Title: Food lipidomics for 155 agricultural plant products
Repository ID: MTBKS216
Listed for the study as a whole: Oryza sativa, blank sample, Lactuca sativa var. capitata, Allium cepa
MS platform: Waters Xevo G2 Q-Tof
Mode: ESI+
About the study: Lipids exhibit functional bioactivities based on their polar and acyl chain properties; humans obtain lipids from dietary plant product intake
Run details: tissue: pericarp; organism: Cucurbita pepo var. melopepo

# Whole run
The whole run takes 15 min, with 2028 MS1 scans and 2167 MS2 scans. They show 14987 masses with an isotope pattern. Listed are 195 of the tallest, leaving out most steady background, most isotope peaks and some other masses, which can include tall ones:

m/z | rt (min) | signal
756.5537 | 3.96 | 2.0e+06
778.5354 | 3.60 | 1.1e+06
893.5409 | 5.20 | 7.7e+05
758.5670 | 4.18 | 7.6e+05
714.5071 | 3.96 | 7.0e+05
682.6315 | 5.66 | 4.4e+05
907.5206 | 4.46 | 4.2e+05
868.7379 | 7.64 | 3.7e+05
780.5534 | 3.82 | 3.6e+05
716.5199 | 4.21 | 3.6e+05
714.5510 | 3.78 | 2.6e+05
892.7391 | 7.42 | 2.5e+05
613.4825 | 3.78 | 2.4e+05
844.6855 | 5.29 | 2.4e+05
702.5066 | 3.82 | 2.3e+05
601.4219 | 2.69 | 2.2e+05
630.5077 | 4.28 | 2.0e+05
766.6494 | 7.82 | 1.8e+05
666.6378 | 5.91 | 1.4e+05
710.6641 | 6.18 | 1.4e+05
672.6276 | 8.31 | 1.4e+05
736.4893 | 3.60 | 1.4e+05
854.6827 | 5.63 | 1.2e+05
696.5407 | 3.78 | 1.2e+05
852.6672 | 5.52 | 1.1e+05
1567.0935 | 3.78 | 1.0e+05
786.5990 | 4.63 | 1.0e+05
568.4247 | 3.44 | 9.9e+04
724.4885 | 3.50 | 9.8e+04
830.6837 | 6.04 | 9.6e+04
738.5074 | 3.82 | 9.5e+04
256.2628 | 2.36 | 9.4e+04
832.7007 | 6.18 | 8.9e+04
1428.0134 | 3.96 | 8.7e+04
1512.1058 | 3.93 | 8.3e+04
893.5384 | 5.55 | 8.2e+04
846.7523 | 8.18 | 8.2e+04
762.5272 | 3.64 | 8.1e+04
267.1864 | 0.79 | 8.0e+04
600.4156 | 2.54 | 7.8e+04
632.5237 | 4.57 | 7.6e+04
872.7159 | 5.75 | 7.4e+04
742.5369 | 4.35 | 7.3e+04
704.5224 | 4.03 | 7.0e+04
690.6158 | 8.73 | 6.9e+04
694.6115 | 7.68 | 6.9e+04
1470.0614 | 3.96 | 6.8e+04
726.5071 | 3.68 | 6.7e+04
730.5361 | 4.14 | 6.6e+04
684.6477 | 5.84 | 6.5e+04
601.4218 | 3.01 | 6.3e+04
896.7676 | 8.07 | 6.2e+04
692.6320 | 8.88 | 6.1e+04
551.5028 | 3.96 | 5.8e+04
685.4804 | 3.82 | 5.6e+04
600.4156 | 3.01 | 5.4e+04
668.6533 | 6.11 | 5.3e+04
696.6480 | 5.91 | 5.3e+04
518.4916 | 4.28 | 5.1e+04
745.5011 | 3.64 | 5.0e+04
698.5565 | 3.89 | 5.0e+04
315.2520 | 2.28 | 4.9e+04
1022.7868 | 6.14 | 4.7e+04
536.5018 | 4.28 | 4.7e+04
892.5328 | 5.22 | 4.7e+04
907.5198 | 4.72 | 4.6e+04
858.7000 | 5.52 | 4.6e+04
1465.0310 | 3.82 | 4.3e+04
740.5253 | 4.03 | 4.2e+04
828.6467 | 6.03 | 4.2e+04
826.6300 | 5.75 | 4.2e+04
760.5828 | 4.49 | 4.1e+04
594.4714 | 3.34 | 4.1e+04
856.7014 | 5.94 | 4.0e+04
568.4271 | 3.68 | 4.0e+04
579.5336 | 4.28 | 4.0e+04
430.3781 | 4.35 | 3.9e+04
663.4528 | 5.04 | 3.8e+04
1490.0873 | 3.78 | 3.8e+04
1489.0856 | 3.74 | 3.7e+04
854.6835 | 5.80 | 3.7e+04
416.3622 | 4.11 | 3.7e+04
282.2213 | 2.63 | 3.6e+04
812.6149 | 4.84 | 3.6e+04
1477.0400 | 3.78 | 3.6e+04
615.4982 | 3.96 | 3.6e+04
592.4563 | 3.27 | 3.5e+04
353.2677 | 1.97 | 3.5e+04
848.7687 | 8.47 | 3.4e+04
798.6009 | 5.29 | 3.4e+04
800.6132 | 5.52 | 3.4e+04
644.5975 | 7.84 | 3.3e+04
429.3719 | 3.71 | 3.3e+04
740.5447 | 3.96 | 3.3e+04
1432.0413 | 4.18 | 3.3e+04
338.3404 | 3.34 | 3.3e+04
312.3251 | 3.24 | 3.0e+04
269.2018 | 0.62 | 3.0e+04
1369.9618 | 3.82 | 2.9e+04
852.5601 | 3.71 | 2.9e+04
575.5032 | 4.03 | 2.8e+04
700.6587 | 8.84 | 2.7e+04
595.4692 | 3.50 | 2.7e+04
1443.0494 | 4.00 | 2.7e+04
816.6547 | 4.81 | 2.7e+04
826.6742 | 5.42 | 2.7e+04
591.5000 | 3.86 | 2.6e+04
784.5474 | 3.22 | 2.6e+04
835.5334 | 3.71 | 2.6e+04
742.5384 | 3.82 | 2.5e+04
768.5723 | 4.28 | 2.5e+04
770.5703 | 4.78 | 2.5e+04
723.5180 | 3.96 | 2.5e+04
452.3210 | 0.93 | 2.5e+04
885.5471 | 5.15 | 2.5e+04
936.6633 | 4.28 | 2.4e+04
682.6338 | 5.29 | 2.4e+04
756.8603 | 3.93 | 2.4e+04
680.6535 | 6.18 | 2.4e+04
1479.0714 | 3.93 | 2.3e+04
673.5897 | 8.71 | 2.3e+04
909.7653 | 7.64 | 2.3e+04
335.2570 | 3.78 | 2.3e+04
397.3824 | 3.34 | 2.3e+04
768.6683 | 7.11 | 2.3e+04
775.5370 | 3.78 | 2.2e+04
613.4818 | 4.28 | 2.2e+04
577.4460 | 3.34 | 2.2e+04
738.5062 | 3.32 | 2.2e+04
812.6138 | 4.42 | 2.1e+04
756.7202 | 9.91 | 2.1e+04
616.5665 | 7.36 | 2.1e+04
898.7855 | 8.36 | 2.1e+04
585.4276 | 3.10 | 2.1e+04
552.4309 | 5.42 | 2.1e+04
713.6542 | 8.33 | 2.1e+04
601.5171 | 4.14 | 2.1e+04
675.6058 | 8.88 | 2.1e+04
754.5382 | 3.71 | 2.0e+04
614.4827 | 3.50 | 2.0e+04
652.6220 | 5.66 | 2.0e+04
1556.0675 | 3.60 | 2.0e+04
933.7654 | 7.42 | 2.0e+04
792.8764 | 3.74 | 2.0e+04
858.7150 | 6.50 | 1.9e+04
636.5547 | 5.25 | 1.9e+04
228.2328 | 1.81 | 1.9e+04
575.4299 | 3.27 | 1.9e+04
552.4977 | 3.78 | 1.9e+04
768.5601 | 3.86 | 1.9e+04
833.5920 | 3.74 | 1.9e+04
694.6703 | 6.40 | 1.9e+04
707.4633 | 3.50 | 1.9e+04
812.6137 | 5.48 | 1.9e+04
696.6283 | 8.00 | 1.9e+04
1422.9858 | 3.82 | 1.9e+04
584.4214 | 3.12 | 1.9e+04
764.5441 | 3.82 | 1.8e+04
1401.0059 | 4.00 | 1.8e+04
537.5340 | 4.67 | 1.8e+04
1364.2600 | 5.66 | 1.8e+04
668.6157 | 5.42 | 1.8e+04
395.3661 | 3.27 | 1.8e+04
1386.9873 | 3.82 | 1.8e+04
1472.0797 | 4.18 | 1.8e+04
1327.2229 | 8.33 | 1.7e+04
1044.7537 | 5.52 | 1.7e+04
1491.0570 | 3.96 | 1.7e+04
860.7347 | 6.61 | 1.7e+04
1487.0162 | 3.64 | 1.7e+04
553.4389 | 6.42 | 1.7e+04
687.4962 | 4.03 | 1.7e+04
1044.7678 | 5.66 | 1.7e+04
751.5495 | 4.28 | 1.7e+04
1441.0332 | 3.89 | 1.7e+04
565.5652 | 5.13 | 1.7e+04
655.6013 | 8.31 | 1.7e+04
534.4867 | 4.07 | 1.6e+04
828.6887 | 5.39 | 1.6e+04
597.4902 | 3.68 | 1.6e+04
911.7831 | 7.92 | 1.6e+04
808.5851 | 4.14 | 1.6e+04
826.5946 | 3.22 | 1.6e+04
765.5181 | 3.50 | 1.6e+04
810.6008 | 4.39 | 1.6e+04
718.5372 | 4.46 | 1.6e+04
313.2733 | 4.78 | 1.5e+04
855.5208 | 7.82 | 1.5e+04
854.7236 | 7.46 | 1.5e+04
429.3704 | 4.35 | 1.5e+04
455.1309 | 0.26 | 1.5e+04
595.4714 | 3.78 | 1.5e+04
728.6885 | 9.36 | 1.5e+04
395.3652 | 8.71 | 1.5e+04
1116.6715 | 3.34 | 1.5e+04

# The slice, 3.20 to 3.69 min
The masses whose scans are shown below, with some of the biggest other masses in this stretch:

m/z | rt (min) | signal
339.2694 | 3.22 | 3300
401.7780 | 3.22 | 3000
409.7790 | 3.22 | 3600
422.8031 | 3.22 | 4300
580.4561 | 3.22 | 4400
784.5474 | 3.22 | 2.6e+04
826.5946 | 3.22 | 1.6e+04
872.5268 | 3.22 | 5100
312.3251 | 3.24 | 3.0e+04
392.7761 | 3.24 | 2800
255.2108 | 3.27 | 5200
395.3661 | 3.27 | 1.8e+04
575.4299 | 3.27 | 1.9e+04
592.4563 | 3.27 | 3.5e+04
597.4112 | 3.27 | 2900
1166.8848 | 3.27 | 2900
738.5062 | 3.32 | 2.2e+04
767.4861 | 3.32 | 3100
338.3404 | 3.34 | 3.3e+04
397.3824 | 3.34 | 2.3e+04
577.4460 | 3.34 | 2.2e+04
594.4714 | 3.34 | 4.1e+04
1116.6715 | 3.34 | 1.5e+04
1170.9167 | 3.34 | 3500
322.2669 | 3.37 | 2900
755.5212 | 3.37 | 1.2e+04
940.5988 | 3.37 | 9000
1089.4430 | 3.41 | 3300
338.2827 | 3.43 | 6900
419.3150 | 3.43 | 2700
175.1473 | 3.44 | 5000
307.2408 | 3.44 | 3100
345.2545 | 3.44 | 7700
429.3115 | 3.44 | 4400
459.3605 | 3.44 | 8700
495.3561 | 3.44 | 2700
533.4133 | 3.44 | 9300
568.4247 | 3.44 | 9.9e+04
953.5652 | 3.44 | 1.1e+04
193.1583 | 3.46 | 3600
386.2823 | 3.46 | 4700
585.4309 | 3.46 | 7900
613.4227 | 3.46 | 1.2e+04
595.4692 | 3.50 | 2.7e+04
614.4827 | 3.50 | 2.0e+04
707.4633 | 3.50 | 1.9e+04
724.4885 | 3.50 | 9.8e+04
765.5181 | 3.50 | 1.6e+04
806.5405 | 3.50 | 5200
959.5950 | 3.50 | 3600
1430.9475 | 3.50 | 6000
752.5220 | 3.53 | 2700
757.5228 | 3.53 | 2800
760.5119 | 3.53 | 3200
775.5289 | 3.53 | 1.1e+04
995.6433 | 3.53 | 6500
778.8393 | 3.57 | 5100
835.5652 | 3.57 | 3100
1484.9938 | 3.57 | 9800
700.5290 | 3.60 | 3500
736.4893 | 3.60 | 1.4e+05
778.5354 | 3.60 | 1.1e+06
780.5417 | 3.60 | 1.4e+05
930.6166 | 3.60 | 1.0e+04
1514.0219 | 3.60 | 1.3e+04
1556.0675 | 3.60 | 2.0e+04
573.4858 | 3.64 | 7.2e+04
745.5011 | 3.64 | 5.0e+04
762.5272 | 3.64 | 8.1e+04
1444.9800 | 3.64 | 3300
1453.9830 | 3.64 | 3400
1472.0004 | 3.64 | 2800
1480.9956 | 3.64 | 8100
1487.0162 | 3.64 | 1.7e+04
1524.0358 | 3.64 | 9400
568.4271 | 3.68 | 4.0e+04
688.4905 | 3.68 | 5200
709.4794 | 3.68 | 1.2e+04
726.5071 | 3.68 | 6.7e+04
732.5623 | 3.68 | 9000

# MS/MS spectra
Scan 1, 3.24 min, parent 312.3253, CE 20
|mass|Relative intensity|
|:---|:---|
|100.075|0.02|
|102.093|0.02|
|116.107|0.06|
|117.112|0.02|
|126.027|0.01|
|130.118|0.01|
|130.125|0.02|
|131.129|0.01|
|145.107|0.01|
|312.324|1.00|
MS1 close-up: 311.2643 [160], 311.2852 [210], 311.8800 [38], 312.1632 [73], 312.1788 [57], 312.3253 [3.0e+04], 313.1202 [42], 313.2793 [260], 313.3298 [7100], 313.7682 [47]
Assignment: [M+H]+ of C20H41NO; a weak lead is N,N-dimethyloctadecanamide, CCCCCCCCCCCCCCCCCC(=O)N(C)C or something close to it.

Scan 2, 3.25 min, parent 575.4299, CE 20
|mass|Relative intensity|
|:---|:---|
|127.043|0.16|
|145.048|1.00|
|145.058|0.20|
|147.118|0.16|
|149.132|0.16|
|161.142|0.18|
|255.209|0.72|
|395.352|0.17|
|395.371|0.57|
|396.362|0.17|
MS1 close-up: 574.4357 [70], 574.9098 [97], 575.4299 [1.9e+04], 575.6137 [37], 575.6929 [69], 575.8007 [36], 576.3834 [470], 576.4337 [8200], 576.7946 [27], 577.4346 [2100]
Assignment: Best ion formula, uncertain: C35H59O6+. Confidence 0.87.
Ranked candidates for C35H58O6 [M+H]+:
- Stigmasterol glucoside, CCC(C=CC(C)C1CCC2C3CC=C4CC(OC5OC(CO)C(O)C(O)C5O)CCC4(C)C3CCC12C)C(C)C: 0.25
- CCC(C=CC(C)C1CCC2C3=C(CCC21C)C1(C)CCC(OC2OC(CO)C(O)C(O)C2O)CC1CC3)C(C)C: 0.05
- CCC(CC)CCCC(C)C1CCC2C3CC=C4CC(OC5OC(CO)C(O)C(O)C5O)CCC45CC35CCC12C: 0.04
- CCC(C=CC(C)C1CCC2C3C=CC4CC(OC5OC(CO)C(O)C(O)C5O)CCC4(C)C3CCC12C)C(C)C: 0.03
- something else: 0.63
Annotated peaks:
- 145.048 C6H9O4+
- 147.118 C11H15+
- 149.132 C11H17+
- 255.209 C19H27+
- 395.352 C25H47O3+
- 395.371 C29H47+

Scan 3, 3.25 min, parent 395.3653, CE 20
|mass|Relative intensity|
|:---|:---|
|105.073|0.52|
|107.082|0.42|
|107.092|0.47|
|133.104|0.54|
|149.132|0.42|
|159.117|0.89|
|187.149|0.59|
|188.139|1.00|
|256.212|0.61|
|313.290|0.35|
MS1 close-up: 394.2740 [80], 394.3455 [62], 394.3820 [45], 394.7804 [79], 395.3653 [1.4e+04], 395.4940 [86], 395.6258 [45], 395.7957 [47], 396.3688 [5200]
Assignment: Best ion formula, uncertain: C29H47+. Possibly formed in the source. Much of the strong signal is not assigned to this ion.

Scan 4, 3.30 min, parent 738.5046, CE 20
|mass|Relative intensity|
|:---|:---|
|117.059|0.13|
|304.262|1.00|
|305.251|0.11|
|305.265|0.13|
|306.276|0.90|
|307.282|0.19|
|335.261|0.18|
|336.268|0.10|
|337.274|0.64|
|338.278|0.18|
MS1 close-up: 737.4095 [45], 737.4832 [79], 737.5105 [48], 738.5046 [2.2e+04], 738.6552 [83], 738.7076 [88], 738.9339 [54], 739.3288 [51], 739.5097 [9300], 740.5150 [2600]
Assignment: [M+H]+ of C41H72NO8P; a weak lead is LNAPE 36:5|LNAPE 18:2/N-18:3, CCC=CCC=CCC=CCCCCCCCC(=O)NCCOP(=O)(O)OCC(O)COC(=O)CCCCCCCC=CCC=CCCCCC or something close to it. Confidence 0.52. Likely class: Glycerophospholipids.
Annotated peaks:
- 304.262 C20H34NO+
- 306.276 C20H36NO+
- 337.274 C21H37O3+

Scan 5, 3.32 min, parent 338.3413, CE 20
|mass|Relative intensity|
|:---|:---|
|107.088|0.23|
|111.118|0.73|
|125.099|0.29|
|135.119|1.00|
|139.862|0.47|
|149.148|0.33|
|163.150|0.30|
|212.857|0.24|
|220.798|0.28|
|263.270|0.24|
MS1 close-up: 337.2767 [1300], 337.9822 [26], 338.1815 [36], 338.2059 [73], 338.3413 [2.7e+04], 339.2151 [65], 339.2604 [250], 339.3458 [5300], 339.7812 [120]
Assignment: Ion formula C22H44NO+; adduct and structure open. This scan alone may not settle the call. Much of the strong signal is not assigned to this ion.

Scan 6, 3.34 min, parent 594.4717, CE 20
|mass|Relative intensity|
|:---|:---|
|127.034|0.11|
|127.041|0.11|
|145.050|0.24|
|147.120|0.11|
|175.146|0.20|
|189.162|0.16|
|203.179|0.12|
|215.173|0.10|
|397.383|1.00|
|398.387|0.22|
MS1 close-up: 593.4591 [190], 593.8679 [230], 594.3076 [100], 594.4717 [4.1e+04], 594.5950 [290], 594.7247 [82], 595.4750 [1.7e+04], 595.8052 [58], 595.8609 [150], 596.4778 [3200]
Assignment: [M+NH4]+ of C35H60O6; a weak lead is Daucosterol, CCC(CCC(C)C1CCC2C3CC=C4CC(OC5OC(CO)C(O)C(O)C5O)CCC4(C)C3CCC12C)C(C)C or something close to it. Confidence 0.58. Likely class: Steroids and steroid derivatives.
Annotated peaks:
- 127.041 C6H7O3+
- 145.050 C6H9O4+
- 203.179 C15H23+
- 397.383 C29H49+

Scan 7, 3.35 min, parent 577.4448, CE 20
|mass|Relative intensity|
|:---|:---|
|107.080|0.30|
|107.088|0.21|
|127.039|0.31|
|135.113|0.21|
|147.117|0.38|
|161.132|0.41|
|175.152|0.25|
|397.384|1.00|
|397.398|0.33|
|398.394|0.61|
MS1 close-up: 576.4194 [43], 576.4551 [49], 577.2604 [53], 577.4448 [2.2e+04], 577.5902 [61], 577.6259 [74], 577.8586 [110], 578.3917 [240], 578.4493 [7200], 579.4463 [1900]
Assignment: Comes out with scan 6, and together they fit one molecule, C35H60O6, as [M+NH4]+ there and [M+H]+ here. The ion is then C35H61O6+.
Ranked candidates for C35H60O6 [M+H]+:
- Daucosterol, CCC(CCC(C)C1CCC2C3CC=C4CC(OC5OC(CO)C(O)C(O)C5O)CCC4(C)C3CCC12C)C(C)C: 0.25
- CCC(CCC(C)C1CCC2C3CC=C4C(OC5OC(CO)C(O)C(O)C5O)CCCC4(C)C3CCC12C)C(C)C: 0.04
- CCC(CCC(C)C1CCC2C1CCC1C3(C)CCC(OC4OC(CO)C(O)C(O)C4O)CC3=CCC21C)C(C)C: 0.03
- something else: 0.68
Annotated peaks:
- 127.039 C6H7O3+
- 147.117 C11H15+
- 161.132 C12H17+
- 397.384 C29H49+

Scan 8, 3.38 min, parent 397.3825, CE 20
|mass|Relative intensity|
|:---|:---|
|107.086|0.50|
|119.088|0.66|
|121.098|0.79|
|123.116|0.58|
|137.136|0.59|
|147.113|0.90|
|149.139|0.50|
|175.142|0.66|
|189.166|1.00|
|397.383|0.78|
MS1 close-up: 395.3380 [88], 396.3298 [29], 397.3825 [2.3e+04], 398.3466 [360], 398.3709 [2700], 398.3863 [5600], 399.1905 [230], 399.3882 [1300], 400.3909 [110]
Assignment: Comes out with scan 6, which has this ion among its fragments, so it may be a piece formed before the scan. Going by this scan only: Best ion formula, uncertain: C29H49+. Possibly formed in the source. Much of the strong signal is not assigned to this ion.

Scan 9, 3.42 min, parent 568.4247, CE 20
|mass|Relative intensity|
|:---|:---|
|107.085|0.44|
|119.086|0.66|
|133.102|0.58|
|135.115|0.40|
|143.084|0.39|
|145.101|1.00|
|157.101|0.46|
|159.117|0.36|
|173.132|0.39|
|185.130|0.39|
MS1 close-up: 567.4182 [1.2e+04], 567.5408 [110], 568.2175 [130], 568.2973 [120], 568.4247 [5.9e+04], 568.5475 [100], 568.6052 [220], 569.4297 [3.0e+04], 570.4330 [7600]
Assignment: Best ion formula, uncertain: C40H55O2+. What was isolated is the M+1 isotope of that ion. Confidence 0.88.

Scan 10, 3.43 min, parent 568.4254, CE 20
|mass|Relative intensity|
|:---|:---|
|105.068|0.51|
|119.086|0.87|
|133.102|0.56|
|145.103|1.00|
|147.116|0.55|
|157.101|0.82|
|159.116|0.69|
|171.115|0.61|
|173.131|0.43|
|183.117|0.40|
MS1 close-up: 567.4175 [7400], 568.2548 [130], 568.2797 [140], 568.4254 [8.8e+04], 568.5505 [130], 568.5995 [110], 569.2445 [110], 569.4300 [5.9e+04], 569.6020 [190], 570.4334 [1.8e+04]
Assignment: Ion formula C40H55O2+; adduct and structure open. Confidence 0.91. Likely class: Prenol lipids. What was isolated is the M+1 isotope of that ion.

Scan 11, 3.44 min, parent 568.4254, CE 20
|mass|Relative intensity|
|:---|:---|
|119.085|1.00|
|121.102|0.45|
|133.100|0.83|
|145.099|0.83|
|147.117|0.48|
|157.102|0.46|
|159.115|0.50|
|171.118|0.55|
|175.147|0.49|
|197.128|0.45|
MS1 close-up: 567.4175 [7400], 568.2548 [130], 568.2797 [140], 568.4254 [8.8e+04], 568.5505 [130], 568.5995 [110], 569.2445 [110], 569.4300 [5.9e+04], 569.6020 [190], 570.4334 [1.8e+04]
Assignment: Ion formula C40H55O2+; adduct and structure open. What was isolated is the M+1 isotope of that ion. Confidence 0.91.

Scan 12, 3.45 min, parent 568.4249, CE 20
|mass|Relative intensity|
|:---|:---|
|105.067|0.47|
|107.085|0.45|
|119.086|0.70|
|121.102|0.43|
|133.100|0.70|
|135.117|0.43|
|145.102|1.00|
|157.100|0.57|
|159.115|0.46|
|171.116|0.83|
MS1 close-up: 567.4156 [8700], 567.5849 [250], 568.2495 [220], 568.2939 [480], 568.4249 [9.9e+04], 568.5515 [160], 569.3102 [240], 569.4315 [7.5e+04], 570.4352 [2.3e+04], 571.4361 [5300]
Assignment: Best ion formula, uncertain: C40H55O2+. What was isolated is the M+1 isotope of that ion. Confidence 0.89.

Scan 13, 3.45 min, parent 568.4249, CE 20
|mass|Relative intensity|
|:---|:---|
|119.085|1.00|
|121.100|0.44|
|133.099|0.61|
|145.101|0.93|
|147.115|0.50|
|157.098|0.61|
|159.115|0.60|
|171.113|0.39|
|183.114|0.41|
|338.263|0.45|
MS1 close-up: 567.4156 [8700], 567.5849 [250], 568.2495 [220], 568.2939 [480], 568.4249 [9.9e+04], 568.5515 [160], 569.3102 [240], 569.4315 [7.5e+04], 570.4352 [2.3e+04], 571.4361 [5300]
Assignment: Best ion formula, uncertain: C40H55O2+. What was isolated is the M+1 isotope of that ion. Confidence 0.89.

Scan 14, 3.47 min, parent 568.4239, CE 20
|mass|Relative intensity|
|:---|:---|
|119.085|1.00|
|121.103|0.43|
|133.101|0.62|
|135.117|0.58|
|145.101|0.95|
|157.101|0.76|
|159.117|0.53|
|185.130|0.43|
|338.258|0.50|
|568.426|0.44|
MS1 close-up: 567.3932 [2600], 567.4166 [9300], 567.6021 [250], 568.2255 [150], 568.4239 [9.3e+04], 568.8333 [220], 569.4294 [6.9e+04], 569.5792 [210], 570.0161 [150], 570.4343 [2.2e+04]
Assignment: Ion formula C40H55O2+; adduct and structure open. What was isolated is the M+1 isotope of that ion. Confidence 0.90.

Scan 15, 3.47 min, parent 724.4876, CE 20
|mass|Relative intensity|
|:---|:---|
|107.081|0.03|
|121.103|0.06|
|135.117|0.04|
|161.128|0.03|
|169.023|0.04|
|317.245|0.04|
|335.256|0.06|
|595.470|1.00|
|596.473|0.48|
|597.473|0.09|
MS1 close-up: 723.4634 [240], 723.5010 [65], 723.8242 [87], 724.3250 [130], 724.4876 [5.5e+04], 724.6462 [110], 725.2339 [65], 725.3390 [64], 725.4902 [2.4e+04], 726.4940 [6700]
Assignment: Ion formula C40H71NO8P+; adduct and structure open.

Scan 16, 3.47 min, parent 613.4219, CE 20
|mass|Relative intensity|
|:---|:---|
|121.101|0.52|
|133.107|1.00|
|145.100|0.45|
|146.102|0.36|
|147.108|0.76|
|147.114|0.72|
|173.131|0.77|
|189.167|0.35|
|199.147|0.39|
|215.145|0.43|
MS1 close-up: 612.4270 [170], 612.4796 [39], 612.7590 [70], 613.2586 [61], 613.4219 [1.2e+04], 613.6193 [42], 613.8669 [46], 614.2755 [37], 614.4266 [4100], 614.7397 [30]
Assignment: Best ion formula, uncertain: C41H57O4+. This scan alone may not settle the call. Much of the strong signal is not assigned to this ion.

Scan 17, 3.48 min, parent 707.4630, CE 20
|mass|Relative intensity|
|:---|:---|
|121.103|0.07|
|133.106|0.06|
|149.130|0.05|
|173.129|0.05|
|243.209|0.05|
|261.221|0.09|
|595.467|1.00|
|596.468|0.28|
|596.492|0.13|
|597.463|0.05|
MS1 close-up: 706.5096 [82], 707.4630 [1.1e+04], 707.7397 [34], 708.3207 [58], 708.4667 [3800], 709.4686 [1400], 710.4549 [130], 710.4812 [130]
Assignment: Comes out with scan 15, and together they fit one molecule, C40H67O8P, as [M+NH4]+ there and [M+H]+ here. [M+H]+ of C40H67O8P; a weak lead is CCC=CCC=CCC=CCCCCCCCC(=O)OCC(COP(=O)(O)OC)OC(=O)CCCCCCCC=CCC=CCC=CCC or something close to it. Confidence 0.61. Likely class: Glycerophospholipids.
Annotated peaks:
- 121.103 C9H13+
- 243.209 C18H27+
- 261.221 C18H29O+

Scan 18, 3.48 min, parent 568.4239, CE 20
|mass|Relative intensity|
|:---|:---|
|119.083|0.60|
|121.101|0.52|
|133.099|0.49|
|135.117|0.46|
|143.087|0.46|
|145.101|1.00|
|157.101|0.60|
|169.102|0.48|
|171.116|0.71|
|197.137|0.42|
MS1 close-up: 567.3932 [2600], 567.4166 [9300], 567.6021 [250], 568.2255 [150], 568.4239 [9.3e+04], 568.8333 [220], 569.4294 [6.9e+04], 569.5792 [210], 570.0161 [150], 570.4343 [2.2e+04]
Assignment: Best ion formula, uncertain: C40H55O2+. What was isolated is the M+1 isotope of that ion. Confidence 0.87.

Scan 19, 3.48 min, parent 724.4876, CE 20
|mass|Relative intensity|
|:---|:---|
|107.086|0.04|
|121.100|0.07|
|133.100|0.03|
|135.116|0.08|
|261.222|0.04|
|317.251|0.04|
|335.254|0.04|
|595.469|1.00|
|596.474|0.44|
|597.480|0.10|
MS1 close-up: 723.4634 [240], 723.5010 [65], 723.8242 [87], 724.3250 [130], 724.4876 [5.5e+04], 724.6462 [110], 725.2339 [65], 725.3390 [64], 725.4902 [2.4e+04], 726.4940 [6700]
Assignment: Appears at about the same time as scan 17, and the two masses fit one molecule, C40H67O8P, as [M+H]+ there and [M+NH4]+ here. So this ion is probably C40H71NO8P+.

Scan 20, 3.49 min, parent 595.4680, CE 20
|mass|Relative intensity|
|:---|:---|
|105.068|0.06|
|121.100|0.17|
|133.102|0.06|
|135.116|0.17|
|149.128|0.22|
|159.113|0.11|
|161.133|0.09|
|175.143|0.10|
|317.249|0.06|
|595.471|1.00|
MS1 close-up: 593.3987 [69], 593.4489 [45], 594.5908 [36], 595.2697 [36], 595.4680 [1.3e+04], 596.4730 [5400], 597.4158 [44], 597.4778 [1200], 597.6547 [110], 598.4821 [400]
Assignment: Elutes with scan 17, which has this ion among its fragments, so it may be a piece formed before the scan. Going by this scan only: Best ion formula, uncertain: C39H63O4+. Another ion of the same compound would help confirm this.

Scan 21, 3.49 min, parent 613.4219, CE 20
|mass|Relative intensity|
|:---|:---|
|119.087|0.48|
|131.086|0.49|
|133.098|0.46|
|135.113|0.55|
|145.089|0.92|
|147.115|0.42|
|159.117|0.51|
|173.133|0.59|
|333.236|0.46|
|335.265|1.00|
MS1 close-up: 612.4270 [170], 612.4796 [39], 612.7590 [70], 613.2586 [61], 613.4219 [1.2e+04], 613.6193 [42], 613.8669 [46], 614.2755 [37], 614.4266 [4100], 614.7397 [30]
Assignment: Best ion formula, uncertain: C41H57O4+. This scan alone may not settle the call.

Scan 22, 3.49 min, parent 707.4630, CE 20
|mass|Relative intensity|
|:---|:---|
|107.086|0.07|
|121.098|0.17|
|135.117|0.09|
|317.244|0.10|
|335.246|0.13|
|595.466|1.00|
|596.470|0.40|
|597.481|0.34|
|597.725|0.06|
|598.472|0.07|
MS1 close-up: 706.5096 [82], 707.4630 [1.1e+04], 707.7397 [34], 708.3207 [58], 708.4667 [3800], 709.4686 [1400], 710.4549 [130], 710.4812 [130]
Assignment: Appears at about the same time as scan 15, and the two masses fit one molecule, C40H67O8P, as [M+NH4]+ there and [M+H]+ here. [M+H]+ of C40H67O8P; a weak lead is CCC=CCC=CCC=CCCCCCCCC(=O)OCC(COP(=O)(O)OC)OC(=O)CCCCCCCC=CCC=CCC=CCC or something close to it. Confidence 0.58.
Ranked candidates for C40H67O8P [M+H]+:
- CCC=CCC=CCC=CCCCCCCCC(=O)OCC(COP(=O)(O)OC)OC(=O)CCCCCCCC=CCC=CCC=CCC: 0.18
- CCC=CCC=CCC=CCC=CCC=CCCCCCC(=O)OC(COC(=O)CCCCCCCC=CCCCC)COP(=O)(O)OC: 0.12
- CCC=CCC=CCC=CCCCCCCCCCC(=O)OC(COC(=O)CCCCCC=CCC=CCC=CCC)COP(=O)(O)OC: 0.09
- CCC=CCC=CCC=CCC=CCCCCC(=O)OC(COC(=O)CCCCCCCC=CCC=CCCCCC)COP(=O)(O)OC: 0.04
- something else: 0.57
Annotated peaks:
- 107.086 C8H11+
- 135.117 C10H15+

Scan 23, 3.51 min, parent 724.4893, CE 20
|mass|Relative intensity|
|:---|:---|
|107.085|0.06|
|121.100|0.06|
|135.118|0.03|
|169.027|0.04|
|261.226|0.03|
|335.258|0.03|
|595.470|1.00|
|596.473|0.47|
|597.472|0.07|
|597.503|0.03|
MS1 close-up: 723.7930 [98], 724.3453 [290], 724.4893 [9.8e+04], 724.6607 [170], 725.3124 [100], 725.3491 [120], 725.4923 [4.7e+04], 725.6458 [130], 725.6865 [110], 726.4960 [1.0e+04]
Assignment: Elutes with scan 17, and together they fit one molecule, C40H67O8P, as [M+H]+ there and [M+NH4]+ here. So this ion is probably C40H71NO8P+.

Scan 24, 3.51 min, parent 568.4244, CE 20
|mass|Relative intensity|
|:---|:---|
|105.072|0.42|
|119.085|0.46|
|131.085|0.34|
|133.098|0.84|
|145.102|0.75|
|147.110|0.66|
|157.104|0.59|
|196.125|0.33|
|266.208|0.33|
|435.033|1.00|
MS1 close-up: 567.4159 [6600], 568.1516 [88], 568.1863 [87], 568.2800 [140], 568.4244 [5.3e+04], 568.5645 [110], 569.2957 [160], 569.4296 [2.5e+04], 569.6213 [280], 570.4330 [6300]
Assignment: Best ion formula, uncertain: C40H55O2+. What was isolated is the M+1 isotope of that ion.

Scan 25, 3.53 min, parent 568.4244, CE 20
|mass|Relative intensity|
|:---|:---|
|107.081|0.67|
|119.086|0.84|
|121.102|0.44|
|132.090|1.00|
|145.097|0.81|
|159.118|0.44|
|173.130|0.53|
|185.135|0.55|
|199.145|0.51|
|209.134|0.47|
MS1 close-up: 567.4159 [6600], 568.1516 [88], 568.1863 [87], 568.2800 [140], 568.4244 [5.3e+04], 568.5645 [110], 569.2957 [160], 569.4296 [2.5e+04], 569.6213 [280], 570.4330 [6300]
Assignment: Best ion formula, uncertain: C40H55O2+. What was isolated is the M+1 isotope of that ion.

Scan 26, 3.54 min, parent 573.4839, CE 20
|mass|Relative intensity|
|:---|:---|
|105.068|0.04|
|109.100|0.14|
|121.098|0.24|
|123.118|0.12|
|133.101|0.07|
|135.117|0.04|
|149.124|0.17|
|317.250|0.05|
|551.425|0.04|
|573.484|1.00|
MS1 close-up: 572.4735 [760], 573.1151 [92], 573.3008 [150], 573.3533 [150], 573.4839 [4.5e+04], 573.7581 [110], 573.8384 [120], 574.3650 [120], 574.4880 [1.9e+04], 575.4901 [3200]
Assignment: Best ion formula, uncertain: C37H65O4+. This scan alone may not settle the call.

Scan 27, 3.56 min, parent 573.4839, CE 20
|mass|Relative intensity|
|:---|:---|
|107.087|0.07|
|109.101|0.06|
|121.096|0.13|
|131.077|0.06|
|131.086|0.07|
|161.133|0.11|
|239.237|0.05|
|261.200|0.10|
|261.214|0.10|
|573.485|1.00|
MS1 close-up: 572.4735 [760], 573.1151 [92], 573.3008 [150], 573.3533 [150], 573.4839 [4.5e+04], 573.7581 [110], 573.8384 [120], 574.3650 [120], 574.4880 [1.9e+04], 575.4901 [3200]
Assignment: Best ion formula, uncertain: C37H65O4+. This scan alone may not settle the call.

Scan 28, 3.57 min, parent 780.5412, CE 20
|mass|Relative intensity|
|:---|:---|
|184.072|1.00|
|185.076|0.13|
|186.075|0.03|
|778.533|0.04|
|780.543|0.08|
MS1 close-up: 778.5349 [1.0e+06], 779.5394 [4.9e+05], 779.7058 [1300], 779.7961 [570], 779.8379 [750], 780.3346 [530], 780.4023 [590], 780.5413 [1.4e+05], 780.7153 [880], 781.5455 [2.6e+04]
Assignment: Probably PC 36:6, C44H76NO8P, as [M+H]+. What was isolated is the M+2 isotope of that ion. Confidence 0.75.

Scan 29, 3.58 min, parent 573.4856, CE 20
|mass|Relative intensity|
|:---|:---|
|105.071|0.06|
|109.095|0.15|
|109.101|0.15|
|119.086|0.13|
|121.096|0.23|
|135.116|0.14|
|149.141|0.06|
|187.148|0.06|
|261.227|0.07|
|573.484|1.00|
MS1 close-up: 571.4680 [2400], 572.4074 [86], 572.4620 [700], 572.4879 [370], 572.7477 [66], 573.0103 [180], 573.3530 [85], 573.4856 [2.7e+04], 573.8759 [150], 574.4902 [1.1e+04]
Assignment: By mass alone: 149.141 C5H17N4O+, 121.096 C4H13N2O2+, 119.086 C9H11+.

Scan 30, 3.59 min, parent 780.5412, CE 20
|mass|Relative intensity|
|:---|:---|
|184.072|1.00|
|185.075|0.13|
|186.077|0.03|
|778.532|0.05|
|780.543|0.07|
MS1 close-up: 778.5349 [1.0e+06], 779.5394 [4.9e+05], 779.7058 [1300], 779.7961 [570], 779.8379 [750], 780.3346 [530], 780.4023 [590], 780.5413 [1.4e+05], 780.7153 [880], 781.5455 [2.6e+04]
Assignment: Probably PC 36:6, C44H76NO8P, as [M+H]+. What was isolated is the M+2 isotope of that ion. Confidence 0.75.

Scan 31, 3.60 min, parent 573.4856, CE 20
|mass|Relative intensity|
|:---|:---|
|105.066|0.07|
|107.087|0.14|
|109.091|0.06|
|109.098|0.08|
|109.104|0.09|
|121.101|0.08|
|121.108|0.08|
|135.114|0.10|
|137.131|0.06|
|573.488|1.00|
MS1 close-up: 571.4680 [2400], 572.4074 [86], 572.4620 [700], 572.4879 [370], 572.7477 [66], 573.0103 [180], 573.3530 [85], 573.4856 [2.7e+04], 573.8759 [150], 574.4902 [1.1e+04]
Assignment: Best ion formula, uncertain: C37H65O4+. This scan alone may not settle the call.

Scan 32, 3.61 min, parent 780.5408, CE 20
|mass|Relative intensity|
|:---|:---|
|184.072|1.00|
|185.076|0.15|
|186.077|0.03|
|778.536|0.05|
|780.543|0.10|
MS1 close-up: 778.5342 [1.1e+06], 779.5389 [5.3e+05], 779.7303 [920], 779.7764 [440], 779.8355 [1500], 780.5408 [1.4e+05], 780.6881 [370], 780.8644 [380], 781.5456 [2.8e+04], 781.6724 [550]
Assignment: Probably PC 36:6, C44H76NO8P, as [M+H]+. What was isolated is the M+2 isotope of that ion. Confidence 0.75.

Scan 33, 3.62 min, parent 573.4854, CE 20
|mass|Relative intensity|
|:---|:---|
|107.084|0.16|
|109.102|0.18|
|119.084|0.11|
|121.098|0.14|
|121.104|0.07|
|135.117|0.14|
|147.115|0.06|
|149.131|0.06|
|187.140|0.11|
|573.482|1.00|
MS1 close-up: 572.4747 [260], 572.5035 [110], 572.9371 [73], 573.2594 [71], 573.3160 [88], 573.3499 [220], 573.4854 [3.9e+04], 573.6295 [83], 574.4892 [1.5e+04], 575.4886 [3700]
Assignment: Best ion formula, uncertain: C37H65O4+. This scan alone may not settle the call. Confidence 0.79.
Annotated peaks:
- 107.084 C8H11+
- 109.102 C8H13+
- 119.084 C9H11+
- 135.117 C10H15+
- 147.115 C11H15+
- 149.131 C11H17+
- 573.482 C37H65O4+ precursor

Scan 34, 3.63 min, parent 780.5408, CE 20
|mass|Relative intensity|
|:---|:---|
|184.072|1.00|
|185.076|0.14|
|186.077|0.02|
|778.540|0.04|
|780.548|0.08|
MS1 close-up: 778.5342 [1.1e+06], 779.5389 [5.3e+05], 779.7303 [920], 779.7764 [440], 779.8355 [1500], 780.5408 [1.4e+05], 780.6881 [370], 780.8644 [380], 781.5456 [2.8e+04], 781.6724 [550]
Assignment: Probably PC 36:6, C44H76NO8P, as [M+H]+. What was isolated is the M+2 isotope of that ion. Confidence 0.82.

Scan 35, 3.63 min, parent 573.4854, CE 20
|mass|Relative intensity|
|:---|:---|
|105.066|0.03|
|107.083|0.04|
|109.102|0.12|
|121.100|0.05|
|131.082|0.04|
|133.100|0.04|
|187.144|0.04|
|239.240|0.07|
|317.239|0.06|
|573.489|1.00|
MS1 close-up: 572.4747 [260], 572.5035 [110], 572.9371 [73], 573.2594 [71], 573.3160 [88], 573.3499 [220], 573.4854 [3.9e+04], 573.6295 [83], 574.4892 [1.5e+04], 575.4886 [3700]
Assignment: Best ion formula, uncertain: C37H65O4+. This scan alone may not settle the call.

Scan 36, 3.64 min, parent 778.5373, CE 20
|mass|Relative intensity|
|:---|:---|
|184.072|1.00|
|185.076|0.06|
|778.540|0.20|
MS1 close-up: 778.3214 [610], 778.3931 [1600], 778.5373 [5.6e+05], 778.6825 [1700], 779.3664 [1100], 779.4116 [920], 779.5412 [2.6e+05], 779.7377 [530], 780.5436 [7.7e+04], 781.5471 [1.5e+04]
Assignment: C44H77NO8P+; most likely C44H76NO8P as [M+H]+. No structure assigned. Confidence 0.82. Likely class: Glycerophospholipids.
Annotated peaks:
- 184.072 C5H15NO4P+
- 778.540 C44H77NO8P+ precursor

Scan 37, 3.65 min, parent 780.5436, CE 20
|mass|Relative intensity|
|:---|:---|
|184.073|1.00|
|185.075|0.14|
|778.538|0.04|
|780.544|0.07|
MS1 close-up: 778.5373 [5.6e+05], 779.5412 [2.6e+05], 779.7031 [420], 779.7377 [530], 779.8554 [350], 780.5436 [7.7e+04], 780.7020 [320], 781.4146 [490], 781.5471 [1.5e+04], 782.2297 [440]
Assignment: C44H79NO8P+; most likely C44H78NO8P as [M+H]+. No structure assigned. Confidence 0.71. Likely class: Glycerophospholipids. This scan alone may not settle the call.
Annotated peaks:
- 184.073 C5H15NO4P+

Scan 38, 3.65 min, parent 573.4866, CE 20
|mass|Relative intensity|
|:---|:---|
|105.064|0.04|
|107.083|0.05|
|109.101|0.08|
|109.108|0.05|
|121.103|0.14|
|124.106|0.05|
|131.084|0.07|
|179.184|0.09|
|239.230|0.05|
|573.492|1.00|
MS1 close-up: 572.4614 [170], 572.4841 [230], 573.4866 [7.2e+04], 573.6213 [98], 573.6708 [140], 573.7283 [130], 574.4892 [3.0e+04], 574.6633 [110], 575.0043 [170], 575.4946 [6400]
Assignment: Best ion formula, uncertain: C37H65O4+. This scan alone may not settle the call.

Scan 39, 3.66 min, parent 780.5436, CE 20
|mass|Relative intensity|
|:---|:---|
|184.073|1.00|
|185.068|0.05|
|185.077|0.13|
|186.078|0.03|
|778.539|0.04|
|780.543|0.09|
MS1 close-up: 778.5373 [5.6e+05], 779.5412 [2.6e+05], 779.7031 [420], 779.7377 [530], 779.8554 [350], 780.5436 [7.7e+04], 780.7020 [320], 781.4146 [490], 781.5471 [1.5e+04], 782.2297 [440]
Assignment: C44H79NO8P+; most likely C44H78NO8P as [M+H]+. No structure assigned. Confidence 0.70. Likely class: Glycerophospholipids. This scan alone may not settle the call.
Annotated peaks:
- 184.073 C5H15NO4P+

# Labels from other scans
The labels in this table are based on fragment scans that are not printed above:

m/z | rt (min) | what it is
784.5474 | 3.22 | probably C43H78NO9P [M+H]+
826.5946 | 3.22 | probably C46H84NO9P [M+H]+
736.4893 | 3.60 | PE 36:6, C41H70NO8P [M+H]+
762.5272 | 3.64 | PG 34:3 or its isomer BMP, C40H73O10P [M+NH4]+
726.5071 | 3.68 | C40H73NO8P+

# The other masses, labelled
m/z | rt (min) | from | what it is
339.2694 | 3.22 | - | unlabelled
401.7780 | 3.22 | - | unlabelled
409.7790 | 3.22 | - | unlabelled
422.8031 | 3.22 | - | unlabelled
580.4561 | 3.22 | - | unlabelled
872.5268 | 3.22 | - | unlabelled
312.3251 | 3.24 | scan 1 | tentatively N,N-dimethyloctadecanamide or an isomer, C20H41NO [M+H]+, usually a lab contaminant
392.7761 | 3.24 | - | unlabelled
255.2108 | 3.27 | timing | probably an in-source fragment of the molecule that gives 575.4299 (tentatively C35H58O6)
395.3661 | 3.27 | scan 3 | tentatively C29H47+ (the spectrum may be mixed)
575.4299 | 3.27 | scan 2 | tentatively C35H59O6+, which with 597.4112, 592.4563, 1166.8848 and 255.2108 fits [M+H]+ of C35H58O6
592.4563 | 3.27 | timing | probably [M+NH4]+ of the molecule that gives 575.4299 (tentatively C35H58O6)
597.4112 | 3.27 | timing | probably [M+Na]+ of the molecule that gives 575.4299 (tentatively C35H58O6)
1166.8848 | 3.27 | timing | probably [2M+NH4]+ of the molecule that gives 575.4299 (tentatively C35H58O6)
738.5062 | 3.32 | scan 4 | tentatively LNAPE 36:5|LNAPE 18:2/N-18:3 or an isomer, C41H72NO8P [M+H]+
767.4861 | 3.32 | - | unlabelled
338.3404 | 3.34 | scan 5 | probably C22H44NO+ (the spectrum may be mixed)
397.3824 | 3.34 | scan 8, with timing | C29H49+, probably an in-source fragment of the molecule that gives 594.4714 (tentatively Daucosterol or an isomer)
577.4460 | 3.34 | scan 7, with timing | probably [M+H]+ of the molecule that gives 594.4714 (tentatively Daucosterol or an isomer)
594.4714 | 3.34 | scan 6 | tentatively Daucosterol or an isomer, C35H60O6 [M+NH4]+
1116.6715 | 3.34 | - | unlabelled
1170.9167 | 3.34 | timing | probably [2M+NH4]+ of the molecule that gives 594.4714 (tentatively Daucosterol or an isomer)
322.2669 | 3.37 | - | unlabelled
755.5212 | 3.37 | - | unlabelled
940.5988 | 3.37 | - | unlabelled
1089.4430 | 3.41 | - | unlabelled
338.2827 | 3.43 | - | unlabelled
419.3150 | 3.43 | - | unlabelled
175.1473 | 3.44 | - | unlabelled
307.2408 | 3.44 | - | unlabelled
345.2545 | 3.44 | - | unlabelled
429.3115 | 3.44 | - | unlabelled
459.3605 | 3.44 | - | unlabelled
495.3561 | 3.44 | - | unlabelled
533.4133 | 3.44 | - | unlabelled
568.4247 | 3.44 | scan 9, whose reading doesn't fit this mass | unlabelled
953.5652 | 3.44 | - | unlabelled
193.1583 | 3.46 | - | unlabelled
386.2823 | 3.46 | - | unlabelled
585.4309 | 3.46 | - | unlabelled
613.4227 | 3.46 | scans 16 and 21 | tentatively C41H57O4+ (the spectrum may be mixed)
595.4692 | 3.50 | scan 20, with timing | C39H63O4+, probably an in-source fragment of the molecule that gives 707.4633 (C40H67O8P)
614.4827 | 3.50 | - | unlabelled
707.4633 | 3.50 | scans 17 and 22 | tentatively CCC=CCC=CCC=CCCCCCCCC(=O)OCC(COP(=O)(O)OC)OC(=O)CCCCCCCC=CCC=CCC=CCC or an isomer, C40H67O8P [M+H]+
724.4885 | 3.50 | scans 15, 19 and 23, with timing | probably [M+NH4]+ of the molecule that gives 707.4633 (C40H67O8P)
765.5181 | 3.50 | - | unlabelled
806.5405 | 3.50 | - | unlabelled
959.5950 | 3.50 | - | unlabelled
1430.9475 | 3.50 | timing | probably [2M+NH4]+ of the molecule that gives 707.4633 (C40H67O8P)
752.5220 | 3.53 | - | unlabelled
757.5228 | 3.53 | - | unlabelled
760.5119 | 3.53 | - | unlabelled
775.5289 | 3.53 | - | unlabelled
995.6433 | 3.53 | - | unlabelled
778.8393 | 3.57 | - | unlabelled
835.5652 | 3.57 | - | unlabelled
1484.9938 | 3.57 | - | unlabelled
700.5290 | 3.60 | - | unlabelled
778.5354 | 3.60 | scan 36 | probably C44H76NO8P [M+H]+
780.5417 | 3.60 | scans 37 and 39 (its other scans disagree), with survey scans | probably an isotope peak of 778.5354, and not the ion that its scan alone suggests
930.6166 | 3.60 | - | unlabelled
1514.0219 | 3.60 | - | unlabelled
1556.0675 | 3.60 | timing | probably [2M+H]+ of the molecule that gives 778.5354 (C44H76NO8P)
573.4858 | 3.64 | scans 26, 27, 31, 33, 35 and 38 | tentatively C37H65O4+
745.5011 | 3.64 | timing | probably [M+H]+ of the molecule that gives 762.5272 (PG 34:3 or its isomer BMP)
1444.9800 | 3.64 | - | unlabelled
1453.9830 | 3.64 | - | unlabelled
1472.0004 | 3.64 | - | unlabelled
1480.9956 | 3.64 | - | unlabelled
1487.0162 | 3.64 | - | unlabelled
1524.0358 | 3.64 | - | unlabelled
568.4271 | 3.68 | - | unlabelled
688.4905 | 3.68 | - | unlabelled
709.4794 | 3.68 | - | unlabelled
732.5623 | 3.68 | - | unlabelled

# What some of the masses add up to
- At 3.27 min, 5 masses probably come from one molecule, C35H58O6: 575.4299 [M+H]+, 597.4112 [M+Na]+, 592.4563 [M+NH4]+, 1166.8848 [2M+NH4]+ and 255.2108 fragment.
- At 3.34 min, 4 masses probably come from one molecule, tentatively Daucosterol or an isomer (C35H60O6): 594.4714 [M+NH4]+, 577.4460 [M+H]+, 1170.9167 [2M+NH4]+ and 397.3824 fragment.
- At 3.50 min, 4 masses probably come from one molecule, tentatively CCC=CCC=CCC=CCCCCCCCC(=O)OCC(COP(=O)(O)OC)OC(=O)CCCCCCCC=CCC=CCC=CCC or an isomer (C40H67O8P): 707.4633 [M+H]+, 724.4885 [M+NH4]+, 1430.9475 [2M+NH4]+ and 595.4692 fragment.
- At 3.60 min, 2 masses probably come from one molecule, C44H76NO8P: 778.5354 [M+H]+ and 1556.0675 [2M+H]+.
- At 3.64 min, 2 masses probably come from one molecule, PG 34:3 or its isomer BMP (C40H73O10P): 762.5272 [M+NH4]+ and 745.5011 [M+H]+.